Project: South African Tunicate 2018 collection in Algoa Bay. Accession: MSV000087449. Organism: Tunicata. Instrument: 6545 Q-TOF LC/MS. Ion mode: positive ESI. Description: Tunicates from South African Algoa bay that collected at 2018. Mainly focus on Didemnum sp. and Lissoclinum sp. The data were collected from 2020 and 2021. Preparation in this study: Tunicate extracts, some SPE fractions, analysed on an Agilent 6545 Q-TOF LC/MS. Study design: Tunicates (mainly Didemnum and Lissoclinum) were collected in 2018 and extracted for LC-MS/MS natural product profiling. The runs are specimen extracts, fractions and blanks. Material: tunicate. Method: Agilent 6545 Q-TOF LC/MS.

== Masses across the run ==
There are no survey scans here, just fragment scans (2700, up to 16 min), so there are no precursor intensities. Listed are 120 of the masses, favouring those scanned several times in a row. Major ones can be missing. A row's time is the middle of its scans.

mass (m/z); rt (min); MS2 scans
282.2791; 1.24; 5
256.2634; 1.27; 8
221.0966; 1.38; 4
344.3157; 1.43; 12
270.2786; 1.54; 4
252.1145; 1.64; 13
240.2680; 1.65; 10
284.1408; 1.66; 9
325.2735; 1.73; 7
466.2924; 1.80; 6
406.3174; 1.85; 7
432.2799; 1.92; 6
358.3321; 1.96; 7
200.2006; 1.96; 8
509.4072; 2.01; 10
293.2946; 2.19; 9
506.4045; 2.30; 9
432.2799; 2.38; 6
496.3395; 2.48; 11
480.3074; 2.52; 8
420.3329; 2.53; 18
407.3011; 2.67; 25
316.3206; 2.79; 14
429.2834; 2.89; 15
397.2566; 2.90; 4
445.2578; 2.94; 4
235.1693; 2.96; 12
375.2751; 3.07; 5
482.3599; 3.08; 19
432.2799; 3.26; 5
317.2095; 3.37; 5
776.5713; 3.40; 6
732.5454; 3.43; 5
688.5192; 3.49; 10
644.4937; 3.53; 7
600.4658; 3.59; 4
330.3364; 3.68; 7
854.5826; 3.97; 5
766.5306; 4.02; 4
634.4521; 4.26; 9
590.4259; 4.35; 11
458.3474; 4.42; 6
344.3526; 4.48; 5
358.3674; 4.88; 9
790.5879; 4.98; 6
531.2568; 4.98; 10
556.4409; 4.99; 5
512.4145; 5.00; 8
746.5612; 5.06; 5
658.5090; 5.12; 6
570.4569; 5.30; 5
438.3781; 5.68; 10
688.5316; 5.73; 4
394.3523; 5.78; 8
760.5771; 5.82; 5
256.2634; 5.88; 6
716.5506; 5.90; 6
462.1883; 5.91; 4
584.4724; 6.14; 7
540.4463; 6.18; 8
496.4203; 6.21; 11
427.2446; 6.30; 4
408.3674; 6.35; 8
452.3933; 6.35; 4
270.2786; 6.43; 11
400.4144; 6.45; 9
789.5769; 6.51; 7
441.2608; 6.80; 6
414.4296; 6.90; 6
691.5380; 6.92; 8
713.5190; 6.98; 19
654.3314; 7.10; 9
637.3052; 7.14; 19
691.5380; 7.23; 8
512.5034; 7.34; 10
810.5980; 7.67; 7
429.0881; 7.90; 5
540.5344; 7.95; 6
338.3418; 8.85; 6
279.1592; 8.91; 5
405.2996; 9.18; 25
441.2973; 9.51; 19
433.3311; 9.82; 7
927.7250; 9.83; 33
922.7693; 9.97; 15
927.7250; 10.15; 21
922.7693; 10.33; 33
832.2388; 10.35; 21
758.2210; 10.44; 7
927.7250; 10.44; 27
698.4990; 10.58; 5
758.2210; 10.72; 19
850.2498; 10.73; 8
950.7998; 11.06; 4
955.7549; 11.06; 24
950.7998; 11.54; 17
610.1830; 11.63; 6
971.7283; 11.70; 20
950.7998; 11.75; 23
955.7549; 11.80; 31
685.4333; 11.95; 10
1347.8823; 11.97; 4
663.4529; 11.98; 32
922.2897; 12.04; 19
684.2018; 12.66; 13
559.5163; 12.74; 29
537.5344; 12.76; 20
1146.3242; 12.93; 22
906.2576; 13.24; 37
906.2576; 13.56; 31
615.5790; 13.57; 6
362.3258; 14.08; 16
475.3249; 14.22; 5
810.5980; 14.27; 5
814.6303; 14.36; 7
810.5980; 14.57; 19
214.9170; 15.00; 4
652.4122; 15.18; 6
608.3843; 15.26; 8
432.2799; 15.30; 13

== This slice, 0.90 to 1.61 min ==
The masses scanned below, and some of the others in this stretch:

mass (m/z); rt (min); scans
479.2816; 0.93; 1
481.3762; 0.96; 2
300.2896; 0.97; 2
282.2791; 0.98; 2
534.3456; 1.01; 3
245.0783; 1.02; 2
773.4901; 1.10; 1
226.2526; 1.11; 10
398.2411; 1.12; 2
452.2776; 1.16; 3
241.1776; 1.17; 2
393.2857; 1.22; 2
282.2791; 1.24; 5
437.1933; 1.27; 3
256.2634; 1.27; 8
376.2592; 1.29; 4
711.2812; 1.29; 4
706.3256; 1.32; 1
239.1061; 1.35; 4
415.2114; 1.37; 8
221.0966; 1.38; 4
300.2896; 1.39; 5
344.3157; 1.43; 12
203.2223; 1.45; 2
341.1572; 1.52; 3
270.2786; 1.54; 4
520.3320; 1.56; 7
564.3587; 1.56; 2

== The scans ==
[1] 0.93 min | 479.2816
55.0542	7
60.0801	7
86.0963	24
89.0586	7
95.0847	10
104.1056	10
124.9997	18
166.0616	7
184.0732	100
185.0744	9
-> Fragments with one fitting formula: 95.0847 C7H11+, 86.0963 C5H12N+, 60.0801 C3H10N+, 55.0542 C4H7+.

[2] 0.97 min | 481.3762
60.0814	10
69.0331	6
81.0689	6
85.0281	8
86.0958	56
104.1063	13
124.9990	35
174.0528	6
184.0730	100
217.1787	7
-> Ion formula probably C24H54N2O5P+. This scan alone may not settle the call.
Fragment ions:
- m/z 60.0814 C3H10N+
- m/z 69.0331 C4H5O+
- m/z 81.0689 C6H9+
- m/z 85.0281 C4H5O2+
- m/z 86.0958 C5H12N+
- m/z 104.1063 C5H14NO+
- m/z 174.0528 C3H13NO5P+

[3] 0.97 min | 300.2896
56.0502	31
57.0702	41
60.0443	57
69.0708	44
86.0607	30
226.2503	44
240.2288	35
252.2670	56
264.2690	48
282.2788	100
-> Composition C18H38NO2+; not identified further.
Fragment ions:
- m/z 56.0502 C3H6N+
- m/z 57.0702 C4H9+
- m/z 60.0443 C2H6NO+
- m/z 86.0607 C4H8NO+
- m/z 252.2670 C17H34N+
- m/z 264.2690 C18H34N+
- m/z 282.2788 C18H36NO+

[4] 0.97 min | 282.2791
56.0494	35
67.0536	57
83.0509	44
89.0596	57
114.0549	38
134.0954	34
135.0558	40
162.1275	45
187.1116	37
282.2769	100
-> Fragments with one fitting formula: 67.0536 C5H7+, 56.0494 C3H6N+.

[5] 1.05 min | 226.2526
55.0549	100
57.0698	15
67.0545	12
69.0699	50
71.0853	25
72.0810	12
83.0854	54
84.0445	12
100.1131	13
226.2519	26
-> Likely formula C15H31N ([M+H]+, ion C15H32N+).
Fragment ions:
- m/z 55.0549 C4H7+
- m/z 57.0698 C4H9+
- m/z 67.0545 C5H7+
- m/z 69.0699 C5H9+
- m/z 71.0853 C5H11+
- m/z 72.0810 C4H10N+
- m/z 83.0854 C6H11+
- m/z 226.2519 C15H32N+ precursor
Chance of each structure for C15H31N [M+H]+:
- 0.28 2-methyl-6-nonylpiperidine, CCCCCCCCCC1CCCC(C)N1
- 0.09 Pyrrolidine, 2-butyl-5-heptyl-, (2R,5R)-rel-, CCCCCCCC1CCC(CCCC)N1
- 0.04 2,6-dipentylpiperidine, CCCCCC1CCCC(CCCCC)N1
- 0.04 2-hexyl-5-pentylpyrrolidine, CCCCCCC1CCC(CCCCC)N1
- 0.55 not listed

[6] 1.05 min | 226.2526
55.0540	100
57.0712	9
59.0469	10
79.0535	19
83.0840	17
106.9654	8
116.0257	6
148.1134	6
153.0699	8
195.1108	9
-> Composition C15H32N+; not identified further.
Fragment ions:
- m/z 55.0540 C4H7+

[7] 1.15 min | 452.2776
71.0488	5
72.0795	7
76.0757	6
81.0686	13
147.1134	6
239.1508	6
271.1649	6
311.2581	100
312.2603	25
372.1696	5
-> lysophosphatidylethanolamine; LPE 16:1; C21H42NO7P; [M+H]+.
Fragment ions:
- m/z 71.0488 C4H7O+
- m/z 76.0757 C3H10NO+
- m/z 311.2581 C19H35O3+

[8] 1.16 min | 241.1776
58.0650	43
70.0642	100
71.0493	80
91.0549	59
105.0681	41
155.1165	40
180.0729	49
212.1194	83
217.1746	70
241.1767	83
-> No annotation.

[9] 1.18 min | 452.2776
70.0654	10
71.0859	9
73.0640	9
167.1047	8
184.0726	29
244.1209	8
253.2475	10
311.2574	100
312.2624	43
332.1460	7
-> Composition C21H43NO7P+; not identified further. Likely class: Glycerophospholipids.
Fragment ions:
- m/z 70.0654 C4H8N+
- m/z 71.0859 C5H11+
- m/z 73.0640 C4H9O+
- m/z 311.2574 C19H35O3+

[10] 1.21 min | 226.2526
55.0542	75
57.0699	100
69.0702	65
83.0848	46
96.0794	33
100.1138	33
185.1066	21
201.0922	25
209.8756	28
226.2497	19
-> Composition C15H32N+; not identified further.
Fragment ions:
- m/z 55.0542 C4H7+
- m/z 57.0699 C4H9+
- m/z 69.0702 C5H9+
- m/z 83.0848 C6H11+

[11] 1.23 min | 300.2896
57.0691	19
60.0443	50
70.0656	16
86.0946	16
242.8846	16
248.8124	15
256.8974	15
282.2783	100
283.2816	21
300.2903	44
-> Composition C18H38NO2+; not identified further.
Fragment ions:
- m/z 57.0691 C4H9+
- m/z 60.0443 C2H6NO+
- m/z 70.0656 C4H8N+
- m/z 282.2783 C18H36NO+
- m/z 300.2903 C18H38NO2+ precursor

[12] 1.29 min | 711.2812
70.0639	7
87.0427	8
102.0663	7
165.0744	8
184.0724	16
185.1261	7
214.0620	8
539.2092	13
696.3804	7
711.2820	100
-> Unassigned.

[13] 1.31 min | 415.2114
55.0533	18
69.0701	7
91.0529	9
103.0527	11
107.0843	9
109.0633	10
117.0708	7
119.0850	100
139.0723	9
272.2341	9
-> Composition C24H31O6+; not identified further.
Fragment ions:
- m/z 55.0533 C4H7+
- m/z 69.0701 C5H9+
- m/z 117.0708 C9H9+
- m/z 119.0850 C9H11+
Chance of each structure:
- 0.24 Schizandrin, COc1cc2c(c(OC)c1OC)-c1c(cc(OC)c(OC)c1OC)CC(C)(O)C(C)C2 as [M+H-H2O]+
- 0.07 Dimethyldibenzylidene sorbitol, Cc1ccc(C2OC3COC(c4ccc(C)c(C)c4)OC3C(C(O)CO)O2)cc1C as [M+H]+
- 0.04 CCc1ccc(C2OC3COC(c4ccc(CC)cc4)OC3C(C(O)CO)O2)cc1 as [M+H]+
- 0.65 not listed

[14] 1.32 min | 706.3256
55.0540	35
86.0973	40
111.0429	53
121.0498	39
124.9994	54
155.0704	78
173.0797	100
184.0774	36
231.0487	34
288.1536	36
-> Fragments with one fitting formula: 155.0704 C8H11O3+, 86.0973 C5H12N+, 55.0540 C4H7+. Possible markers: 86.0973 (leucine or isoleucine immonium).

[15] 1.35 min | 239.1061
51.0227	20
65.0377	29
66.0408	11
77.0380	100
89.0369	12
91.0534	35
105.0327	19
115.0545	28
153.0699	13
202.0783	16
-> Ion formula probably C16H15O2+.
Fragment ions:
- m/z 51.0227 C4H3+
- m/z 65.0377 C5H5+
- m/z 77.0380 C6H5+
- m/z 91.0534 C7H7+
- m/z 105.0327 C7H5O+
- m/z 115.0545 C9H7+
- m/z 153.0699 C12H9+
- m/z 202.0783 C16H10+•

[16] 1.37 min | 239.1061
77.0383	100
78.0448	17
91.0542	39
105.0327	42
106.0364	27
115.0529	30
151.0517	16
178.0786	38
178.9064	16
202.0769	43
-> Likely formula C16H14O2 ([M+H]+, ion C16H15O2+).
Fragment ions:
- m/z 77.0383 C6H5+
- m/z 91.0542 C7H7+
- m/z 105.0327 C7H5O+
- m/z 178.0786 C14H10+•
- m/z 202.0769 C16H10+•
Chance of each structure for C16H14O2 [M+H]+:
- 0.14 Cinnamyl benzoate, O=C(OCC=Cc1ccccc1)c1ccccc1
- 0.06 1,2-Dibenzoylethane, O=C(CCC(=O)c1ccccc1)c1ccccc1
- 0.04 2,2-diphenylcyclopropane-1-carboxylic acid, O=C(O)C1CC1(c1ccccc1)c1ccccc1
- 0.03 O=C(CC1(O)Cc2ccccc21)c1ccccc1
- 0.73 not listed

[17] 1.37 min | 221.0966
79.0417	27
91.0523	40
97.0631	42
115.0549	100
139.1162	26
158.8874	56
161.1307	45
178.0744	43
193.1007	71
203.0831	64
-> Likely formula C16H12O ([M+H]+, ion C16H13O+). Some main peaks are unassigned, so the spectrum may be mixed.

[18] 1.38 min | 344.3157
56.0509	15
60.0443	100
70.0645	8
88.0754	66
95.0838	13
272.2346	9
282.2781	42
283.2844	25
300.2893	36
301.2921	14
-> Composition C20H42NO3+; not identified further.
Fragment ions:
- m/z 60.0443 C2H6NO+
- m/z 70.0645 C4H8N+
- m/z 88.0754 C4H10NO+
- m/z 282.2781 C18H36NO+
- m/z 300.2893 C18H38NO2+
Chance of each structure for C20H41NO3 [M+H]+:
- 0.39 4-(hydroxymethyl)-2-methyl-6-tetradecyl-1,3-oxazinan-5-ol, CCCCCCCCCCCCCCC1OC(C)NC(CO)C1O
- 0.61 not listed

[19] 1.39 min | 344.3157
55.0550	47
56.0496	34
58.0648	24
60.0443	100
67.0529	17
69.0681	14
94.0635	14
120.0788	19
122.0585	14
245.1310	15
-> Composition C20H42NO3+; not identified further.
Fragment ions:
- m/z 55.0550 C4H7+
- m/z 56.0496 C3H6N+
- m/z 58.0648 C3H8N+
- m/z 60.0443 C2H6NO+

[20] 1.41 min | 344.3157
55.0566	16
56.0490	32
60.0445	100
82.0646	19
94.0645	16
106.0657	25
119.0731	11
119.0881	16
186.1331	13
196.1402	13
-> Composition C20H42NO3+; not identified further.
Fragment ions:
- m/z 56.0490 C3H6N+
- m/z 60.0445 C2H6NO+
- m/z 82.0646 C5H8N+
- m/z 94.0645 C6H8N+
- m/z 106.0657 C7H8N+

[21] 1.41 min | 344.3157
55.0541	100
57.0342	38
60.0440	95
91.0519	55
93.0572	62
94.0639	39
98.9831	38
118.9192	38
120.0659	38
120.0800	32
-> Composition C20H42NO3+; not identified further.
Fragment ions:
- m/z 55.0541 C4H7+
- m/z 57.0342 C3H5O+
- m/z 60.0440 C2H6NO+
- m/z 93.0572 C6H7N+•
- m/z 120.0659 C4H10NO3+
- m/z 120.0800 C8H10N+

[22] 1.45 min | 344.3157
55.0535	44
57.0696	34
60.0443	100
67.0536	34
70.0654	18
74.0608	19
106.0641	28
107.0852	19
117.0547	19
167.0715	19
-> Ion formula probably C20H42NO3+.
Fragment ions:
- m/z 55.0535 C4H7+
- m/z 57.0696 C4H9+
- m/z 60.0443 C2H6NO+
- m/z 67.0536 C5H7+
- m/z 70.0654 C4H8N+
- m/z 74.0608 C3H8NO+
- m/z 106.0641 C7H8N+
- m/z 107.0852 C8H11+
- m/z 117.0547 C5H9O3+

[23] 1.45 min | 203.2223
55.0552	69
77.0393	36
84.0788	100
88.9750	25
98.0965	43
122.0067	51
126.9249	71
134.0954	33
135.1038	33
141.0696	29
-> Unassigned.

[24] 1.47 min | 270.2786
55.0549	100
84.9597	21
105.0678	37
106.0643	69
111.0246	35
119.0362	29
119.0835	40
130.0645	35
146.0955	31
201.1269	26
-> Ion formula probably C17H36NO+. This scan alone may not settle the call.

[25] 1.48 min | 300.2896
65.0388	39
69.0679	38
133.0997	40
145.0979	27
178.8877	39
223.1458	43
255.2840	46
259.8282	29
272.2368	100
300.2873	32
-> Ion formula probably C18H38NO2+. Some main peaks are unassigned, so the spectrum may be mixed.

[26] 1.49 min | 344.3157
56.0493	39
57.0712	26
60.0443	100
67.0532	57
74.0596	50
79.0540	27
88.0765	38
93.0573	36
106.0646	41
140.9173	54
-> Composition C20H42NO3+; not identified further.
Fragment ions:
- m/z 56.0493 C3H6N+
- m/z 60.0443 C2H6NO+
- m/z 67.0532 C5H7+
- m/z 74.0596 C3H8NO+
- m/z 79.0540 C6H7+
- m/z 88.0765 C4H10NO+
- m/z 93.0573 C6H7N+•
- m/z 106.0646 C7H8N+

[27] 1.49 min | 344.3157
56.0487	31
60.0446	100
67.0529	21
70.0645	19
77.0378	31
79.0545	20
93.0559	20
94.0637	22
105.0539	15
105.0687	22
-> Tentatively the lipid Cer 20:0;O2 (C20H41NO3, [M+H]+).
Fragment ions:
- m/z 56.0487 C3H6N+
- m/z 60.0446 C2H6NO+
- m/z 70.0645 C4H8N+
- m/z 77.0378 C6H5+
- m/z 79.0545 C6H7+
- m/z 105.0539 C4H9O3+

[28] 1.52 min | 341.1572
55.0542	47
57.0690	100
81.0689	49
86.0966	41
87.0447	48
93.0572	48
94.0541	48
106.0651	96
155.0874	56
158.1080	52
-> Fragments with one fitting formula: 106.0651 C7H8N+, 87.0447 C4H7O2+, 86.0966 C5H12N+, 81.0689 C6H9+, 57.0690 C4H9+, 55.0542 C4H7+. Possible markers: 86.0966 (leucine or isoleucine immonium).

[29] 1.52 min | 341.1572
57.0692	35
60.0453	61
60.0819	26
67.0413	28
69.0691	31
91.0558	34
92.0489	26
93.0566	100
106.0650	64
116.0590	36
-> Composition C15H26NaO7+; not identified further. Another ion of the same compound would help confirm this. Some main peaks are unassigned, so the spectrum may be mixed.

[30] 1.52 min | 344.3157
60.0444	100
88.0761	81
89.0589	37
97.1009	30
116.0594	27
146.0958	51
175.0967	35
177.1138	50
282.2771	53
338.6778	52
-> Composition C20H42NO3+; not identified further.

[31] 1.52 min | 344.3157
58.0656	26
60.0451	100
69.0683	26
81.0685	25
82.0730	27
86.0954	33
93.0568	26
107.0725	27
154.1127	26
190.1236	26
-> Composition C20H42NO3+; not identified further.
Fragment ions:
- m/z 58.0656 C3H8N+
- m/z 60.0451 C2H6NO+
- m/z 86.0954 C5H12N+
- m/z 93.0568 C6H7N+•
- m/z 107.0725 C7H9N+•

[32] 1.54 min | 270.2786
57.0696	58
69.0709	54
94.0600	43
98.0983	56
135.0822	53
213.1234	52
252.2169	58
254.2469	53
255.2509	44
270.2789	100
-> Ion formula probably C17H36NO+. Some main peaks are unassigned, so the spectrum may be mixed.

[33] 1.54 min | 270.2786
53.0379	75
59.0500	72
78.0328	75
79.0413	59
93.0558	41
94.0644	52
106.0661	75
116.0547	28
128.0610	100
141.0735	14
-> Ion formula probably C17H36NO+. This scan alone may not settle the call.

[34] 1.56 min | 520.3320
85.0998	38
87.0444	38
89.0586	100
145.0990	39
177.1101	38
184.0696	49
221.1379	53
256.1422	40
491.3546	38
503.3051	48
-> Mass differences fit NH3 to 503.3051. Fragments with one fitting formula: 87.0444 C4H7O2+.

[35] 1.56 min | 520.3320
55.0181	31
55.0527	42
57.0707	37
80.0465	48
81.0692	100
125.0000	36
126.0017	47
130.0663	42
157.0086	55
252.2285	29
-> Composition C22H50NO12+; not identified further. This scan alone may not settle the call.

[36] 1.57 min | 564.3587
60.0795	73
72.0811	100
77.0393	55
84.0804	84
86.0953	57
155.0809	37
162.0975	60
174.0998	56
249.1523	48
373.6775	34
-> Ion formula probably C24H54NO13+. This scan alone may not settle the call.

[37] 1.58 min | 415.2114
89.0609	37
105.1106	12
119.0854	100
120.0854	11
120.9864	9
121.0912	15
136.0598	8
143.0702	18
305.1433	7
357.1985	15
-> Ion formula probably C24H31O6+.
Fragment ions:
- m/z 119.0854 C9H11+
- m/z 143.0702 C7H11O3+
Chance of each structure:
- 0.19 Schizandrin, COc1cc2c(c(OC)c1OC)-c1c(cc(OC)c(OC)c1OC)CC(C)(O)C(C)C2 as [M+H-H2O]+
- 0.03 Dimethyldibenzylidene sorbitol, Cc1ccc(C2OC3COC(c4ccc(C)c(C)c4)OC3C(C(O)CO)O2)cc1C as [M+H]+
- 0.78 not listed

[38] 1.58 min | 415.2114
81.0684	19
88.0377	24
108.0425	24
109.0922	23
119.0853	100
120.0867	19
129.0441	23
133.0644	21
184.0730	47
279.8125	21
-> Fragments with one fitting formula: 129.0441 C8H5N2+, 119.0853 C9H11+.

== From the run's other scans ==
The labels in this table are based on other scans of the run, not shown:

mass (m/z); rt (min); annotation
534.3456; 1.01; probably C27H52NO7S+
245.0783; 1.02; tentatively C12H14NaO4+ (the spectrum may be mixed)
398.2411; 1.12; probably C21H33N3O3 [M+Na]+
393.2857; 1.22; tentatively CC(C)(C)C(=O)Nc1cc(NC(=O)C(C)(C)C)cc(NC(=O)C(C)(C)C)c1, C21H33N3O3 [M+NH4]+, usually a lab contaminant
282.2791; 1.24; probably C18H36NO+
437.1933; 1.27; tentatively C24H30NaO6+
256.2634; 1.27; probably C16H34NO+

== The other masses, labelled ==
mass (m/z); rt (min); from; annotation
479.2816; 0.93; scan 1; unassigned
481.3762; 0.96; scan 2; tentatively C24H54N2O5P+
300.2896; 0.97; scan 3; C18H38NO2+
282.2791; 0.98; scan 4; unassigned
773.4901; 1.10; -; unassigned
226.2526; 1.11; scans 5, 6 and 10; probably C15H31N [M+H]+
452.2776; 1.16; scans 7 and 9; LPE 16:1, C21H42NO7P [M+H]+
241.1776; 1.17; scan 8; unassigned
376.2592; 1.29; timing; probably [M+H]+ of the molecule that gives 393.2857 (C21H33N3O3), usually a lab contaminant
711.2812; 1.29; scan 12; unassigned
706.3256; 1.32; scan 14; unassigned
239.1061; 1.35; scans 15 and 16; probably C16H14O2 [M+H]+
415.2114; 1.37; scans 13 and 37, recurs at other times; C24H31O6+ (perhaps background, or a peak's tail)
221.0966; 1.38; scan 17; probably C16H12O [M+H]+ (the spectrum may be mixed)
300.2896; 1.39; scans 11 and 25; C18H38NO2+
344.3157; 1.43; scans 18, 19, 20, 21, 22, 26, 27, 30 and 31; tentatively Cer 20:0;O2, C20H41NO3 [M+H]+
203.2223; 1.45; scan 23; unassigned
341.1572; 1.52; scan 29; probably C15H26NaO7+ (the spectrum may be mixed)
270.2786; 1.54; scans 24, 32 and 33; tentatively C17H36NO+
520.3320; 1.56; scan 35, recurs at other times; probably C22H50NO12+ (perhaps background, or a peak's tail)
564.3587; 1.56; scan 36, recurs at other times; tentatively C24H54NO13+ (perhaps background, or a peak's tail)

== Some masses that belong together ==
- At 1.22 min, 2 masses probably come from one molecule, tentatively CC(C)(C)C(=O)Nc1cc(NC(=O)C(C)(C)C)cc(NC(=O)C(C)(C)C)c1 (C21H33N3O3), usually a lab contaminant: 393.2857 [M+NH4]+ and 376.2592 [M+H]+.